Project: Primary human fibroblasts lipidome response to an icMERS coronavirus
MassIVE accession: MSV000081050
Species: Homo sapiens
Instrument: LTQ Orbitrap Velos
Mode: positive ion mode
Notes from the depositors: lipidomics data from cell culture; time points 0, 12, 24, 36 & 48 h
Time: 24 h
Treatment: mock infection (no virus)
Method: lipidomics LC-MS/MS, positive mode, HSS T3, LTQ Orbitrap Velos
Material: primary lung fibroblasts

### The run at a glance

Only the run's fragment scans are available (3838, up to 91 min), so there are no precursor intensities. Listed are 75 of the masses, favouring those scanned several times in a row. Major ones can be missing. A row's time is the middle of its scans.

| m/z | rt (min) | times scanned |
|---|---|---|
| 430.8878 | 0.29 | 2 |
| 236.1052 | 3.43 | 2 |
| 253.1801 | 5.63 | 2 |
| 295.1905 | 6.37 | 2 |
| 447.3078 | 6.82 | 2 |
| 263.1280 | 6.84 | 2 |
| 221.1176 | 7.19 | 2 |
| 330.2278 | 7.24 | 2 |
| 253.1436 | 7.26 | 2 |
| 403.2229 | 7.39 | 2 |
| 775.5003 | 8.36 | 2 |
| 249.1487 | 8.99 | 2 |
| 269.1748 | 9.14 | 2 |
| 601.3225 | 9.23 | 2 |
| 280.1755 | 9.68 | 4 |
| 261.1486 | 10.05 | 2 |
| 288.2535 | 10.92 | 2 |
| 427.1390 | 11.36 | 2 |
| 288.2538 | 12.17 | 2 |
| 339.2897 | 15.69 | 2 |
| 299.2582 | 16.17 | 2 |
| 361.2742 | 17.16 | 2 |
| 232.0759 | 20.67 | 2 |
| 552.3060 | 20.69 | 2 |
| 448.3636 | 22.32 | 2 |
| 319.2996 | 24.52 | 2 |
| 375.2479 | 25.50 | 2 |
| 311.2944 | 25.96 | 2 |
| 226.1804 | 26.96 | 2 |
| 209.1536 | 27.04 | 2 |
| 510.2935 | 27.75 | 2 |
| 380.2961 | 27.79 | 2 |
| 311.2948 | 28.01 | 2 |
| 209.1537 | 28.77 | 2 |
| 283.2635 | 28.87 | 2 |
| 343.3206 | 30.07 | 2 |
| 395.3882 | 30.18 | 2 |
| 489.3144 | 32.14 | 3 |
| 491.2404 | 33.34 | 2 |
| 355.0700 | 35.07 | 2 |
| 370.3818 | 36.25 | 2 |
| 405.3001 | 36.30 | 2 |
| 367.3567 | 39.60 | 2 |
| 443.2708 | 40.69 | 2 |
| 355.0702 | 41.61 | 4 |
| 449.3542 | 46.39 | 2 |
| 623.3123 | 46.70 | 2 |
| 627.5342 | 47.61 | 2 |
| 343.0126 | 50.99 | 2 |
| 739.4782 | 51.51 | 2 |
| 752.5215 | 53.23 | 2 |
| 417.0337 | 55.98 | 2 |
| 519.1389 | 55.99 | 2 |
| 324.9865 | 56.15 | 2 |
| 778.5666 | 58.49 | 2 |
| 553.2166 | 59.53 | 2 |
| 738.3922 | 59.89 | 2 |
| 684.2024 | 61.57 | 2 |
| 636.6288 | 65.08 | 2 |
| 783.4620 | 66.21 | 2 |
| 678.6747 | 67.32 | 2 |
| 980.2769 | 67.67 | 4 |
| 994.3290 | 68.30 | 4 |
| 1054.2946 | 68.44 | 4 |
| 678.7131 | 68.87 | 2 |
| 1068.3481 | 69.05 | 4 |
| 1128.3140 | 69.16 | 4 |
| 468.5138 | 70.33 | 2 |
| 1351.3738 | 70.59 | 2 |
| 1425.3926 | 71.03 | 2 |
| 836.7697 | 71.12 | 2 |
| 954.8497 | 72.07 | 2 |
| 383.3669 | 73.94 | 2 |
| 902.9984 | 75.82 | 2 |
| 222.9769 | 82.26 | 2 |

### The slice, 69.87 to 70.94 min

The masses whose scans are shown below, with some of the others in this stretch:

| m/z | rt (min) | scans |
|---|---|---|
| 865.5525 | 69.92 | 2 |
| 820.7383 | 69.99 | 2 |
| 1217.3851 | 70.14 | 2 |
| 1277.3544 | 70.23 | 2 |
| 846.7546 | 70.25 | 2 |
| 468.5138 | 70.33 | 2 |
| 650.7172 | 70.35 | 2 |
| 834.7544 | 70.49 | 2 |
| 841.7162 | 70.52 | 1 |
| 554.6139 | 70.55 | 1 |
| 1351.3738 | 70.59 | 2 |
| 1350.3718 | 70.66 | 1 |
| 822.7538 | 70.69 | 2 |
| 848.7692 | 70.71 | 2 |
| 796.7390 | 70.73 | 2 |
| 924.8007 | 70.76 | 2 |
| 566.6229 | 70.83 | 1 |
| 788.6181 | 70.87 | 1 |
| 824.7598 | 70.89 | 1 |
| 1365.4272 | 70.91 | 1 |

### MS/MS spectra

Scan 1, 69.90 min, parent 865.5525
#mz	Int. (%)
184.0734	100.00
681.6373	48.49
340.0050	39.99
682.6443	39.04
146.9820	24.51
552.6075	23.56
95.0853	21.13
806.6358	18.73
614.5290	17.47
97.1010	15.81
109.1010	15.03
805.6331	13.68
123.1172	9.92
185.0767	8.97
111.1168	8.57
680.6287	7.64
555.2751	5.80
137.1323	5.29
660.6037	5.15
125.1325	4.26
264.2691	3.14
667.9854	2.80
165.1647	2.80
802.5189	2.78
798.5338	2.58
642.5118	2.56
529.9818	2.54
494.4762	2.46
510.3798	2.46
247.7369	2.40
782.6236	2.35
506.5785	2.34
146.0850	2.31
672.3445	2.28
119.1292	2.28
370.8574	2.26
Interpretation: Low-mass fragments fit 137.1323 C10H17+, 123.1172 C9H15+, 111.1168 C8H15+, 109.1010 C8H13+, 97.1010 C7H13+, 95.0853 C7H11+.

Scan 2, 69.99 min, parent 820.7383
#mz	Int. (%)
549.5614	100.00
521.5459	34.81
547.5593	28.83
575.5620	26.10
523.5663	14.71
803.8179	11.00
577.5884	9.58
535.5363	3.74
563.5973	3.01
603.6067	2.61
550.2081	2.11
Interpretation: Tentative composition C51H98NO6+. Confidence 0.60.
Peak formulas, by exact mass:
  549.5614 = C37H73O2+

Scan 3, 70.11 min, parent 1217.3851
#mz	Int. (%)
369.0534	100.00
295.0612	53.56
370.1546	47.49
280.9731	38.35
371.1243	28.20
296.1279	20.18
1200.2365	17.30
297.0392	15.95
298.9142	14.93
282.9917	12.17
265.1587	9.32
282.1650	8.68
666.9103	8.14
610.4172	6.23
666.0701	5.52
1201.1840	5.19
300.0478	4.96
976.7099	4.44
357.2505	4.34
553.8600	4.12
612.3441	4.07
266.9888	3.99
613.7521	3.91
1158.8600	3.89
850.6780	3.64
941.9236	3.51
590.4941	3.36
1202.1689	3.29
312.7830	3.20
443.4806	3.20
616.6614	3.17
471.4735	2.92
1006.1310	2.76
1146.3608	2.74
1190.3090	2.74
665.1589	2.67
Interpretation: Reads as siloxane background ion. A better scan would help confirm this. Confidence 0.93.

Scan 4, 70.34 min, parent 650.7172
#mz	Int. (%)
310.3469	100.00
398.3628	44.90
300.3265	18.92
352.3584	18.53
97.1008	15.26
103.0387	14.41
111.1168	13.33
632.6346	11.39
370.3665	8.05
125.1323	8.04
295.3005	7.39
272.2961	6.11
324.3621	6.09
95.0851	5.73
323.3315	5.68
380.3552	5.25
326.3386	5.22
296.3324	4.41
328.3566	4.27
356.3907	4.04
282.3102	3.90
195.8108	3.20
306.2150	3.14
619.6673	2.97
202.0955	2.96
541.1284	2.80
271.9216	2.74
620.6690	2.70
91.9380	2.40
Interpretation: Reads as inorganic or metal-containing ion. A better scan would help confirm this. Confidence 0.78.

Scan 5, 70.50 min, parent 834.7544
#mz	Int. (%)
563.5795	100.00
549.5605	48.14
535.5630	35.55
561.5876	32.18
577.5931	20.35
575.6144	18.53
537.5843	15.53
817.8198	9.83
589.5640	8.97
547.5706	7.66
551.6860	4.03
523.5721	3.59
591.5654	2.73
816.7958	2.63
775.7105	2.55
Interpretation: Tentative composition C52H100NO6+.

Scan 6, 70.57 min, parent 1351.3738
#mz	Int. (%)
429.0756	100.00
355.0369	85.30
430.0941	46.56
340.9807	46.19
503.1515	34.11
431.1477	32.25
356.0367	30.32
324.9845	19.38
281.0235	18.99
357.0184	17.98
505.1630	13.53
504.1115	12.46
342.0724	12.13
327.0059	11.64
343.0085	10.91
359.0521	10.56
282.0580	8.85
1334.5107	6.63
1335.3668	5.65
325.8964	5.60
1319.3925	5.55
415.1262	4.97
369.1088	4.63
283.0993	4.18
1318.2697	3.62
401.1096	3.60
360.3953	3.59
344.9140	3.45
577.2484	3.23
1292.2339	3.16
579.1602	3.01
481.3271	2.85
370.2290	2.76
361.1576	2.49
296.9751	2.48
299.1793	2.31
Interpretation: Reads as siloxane background ion. A better scan would help confirm this. Confidence 0.93.

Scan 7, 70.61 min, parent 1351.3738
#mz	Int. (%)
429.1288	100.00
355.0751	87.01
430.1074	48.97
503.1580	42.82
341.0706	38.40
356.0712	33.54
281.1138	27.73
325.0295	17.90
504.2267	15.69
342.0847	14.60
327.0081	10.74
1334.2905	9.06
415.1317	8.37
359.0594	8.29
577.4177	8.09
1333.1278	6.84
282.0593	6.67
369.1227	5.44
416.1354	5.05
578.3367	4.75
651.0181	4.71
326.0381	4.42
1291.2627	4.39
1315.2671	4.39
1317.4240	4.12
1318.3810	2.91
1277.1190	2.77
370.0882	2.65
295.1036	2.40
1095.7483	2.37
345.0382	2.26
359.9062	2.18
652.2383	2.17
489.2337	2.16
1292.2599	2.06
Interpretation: Reads as siloxane background ion. A better scan would help confirm this. Confidence 0.93.

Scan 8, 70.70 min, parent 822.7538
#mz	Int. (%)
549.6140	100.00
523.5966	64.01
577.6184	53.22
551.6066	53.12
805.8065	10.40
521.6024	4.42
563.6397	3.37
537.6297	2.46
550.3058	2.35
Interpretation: Ion formula C51H100NO6+; adduct and structure open. A better scan would help confirm this.

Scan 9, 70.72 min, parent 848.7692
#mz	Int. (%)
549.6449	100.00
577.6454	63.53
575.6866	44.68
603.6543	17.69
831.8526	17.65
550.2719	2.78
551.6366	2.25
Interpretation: Ion formula C53H102NO6+; adduct and structure open. A better scan would help confirm this.

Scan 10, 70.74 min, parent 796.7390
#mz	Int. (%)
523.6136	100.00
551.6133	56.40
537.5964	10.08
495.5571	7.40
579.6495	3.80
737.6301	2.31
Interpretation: Tentative composition C49H98NO6+. A better scan would help confirm this.

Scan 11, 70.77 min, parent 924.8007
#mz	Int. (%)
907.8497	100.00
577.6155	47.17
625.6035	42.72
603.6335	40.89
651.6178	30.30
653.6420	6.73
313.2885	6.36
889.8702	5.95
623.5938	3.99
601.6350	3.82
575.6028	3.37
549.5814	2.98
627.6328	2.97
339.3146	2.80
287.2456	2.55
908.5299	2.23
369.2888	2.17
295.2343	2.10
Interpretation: Tentative composition C59H106NO6+. Confidence 0.79. Class: Glycerolipids.
Peak formulas, by exact mass:
  313.2885 = C23H37+
  653.6420 = C42H85O4+

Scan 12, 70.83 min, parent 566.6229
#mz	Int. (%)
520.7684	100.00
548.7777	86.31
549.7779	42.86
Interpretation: Ion formula C38H80NO+; adduct and structure open. A better scan would help confirm this.

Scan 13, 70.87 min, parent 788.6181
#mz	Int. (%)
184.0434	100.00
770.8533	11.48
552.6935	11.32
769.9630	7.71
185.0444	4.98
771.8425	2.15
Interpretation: Tentative composition C44H87NO8P+. Confidence 0.57.

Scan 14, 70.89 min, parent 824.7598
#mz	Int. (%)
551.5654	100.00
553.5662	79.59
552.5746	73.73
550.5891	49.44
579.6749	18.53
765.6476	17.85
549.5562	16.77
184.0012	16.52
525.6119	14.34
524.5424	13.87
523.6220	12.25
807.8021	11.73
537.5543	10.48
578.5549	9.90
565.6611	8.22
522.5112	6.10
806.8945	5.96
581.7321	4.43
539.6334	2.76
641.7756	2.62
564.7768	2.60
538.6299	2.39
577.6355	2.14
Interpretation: Tentative composition C51H100NO6+. What was isolated is the M+2 isotope of that ion.

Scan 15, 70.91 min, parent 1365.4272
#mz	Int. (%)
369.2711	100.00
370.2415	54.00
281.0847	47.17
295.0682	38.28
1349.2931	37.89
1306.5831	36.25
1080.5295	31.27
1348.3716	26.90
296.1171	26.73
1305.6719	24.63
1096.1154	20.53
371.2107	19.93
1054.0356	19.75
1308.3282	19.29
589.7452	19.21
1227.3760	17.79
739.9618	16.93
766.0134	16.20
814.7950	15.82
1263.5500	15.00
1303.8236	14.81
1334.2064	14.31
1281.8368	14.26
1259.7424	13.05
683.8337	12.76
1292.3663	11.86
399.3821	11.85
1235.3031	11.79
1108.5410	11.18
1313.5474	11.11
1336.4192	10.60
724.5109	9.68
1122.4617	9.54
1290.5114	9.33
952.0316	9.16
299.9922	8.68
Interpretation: Reads as siloxane background ion. A better scan would help confirm this. Confidence 0.92.

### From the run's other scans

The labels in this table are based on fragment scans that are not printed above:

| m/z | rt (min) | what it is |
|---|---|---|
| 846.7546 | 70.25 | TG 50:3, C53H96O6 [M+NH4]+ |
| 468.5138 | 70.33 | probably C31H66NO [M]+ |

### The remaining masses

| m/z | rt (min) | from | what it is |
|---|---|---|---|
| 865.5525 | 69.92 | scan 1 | unlabelled |
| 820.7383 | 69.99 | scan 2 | tentatively C51H98NO6+ |
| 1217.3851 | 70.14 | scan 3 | probably a siloxane background ion |
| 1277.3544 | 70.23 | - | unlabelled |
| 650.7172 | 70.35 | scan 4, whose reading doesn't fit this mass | unlabelled |
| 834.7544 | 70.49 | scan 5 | tentatively C52H100NO6+ |
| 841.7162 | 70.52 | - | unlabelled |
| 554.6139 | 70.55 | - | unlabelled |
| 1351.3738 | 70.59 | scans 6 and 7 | probably a siloxane background ion |
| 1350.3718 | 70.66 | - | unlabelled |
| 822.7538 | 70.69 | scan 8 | probably C51H100NO6+ |
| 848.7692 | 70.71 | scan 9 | probably C53H102NO6+ |
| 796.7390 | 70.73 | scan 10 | tentatively C49H98NO6+ |
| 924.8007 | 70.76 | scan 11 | tentatively C59H106NO6+ |
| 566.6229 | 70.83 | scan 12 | probably C38H80NO+ |
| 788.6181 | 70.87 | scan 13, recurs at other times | tentatively C44H87NO8P+ (perhaps background, or a peak's tail) |
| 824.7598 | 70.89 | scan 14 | perhaps an isotope peak of C51H100NO6+ |
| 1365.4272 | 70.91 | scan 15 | probably a siloxane background ion |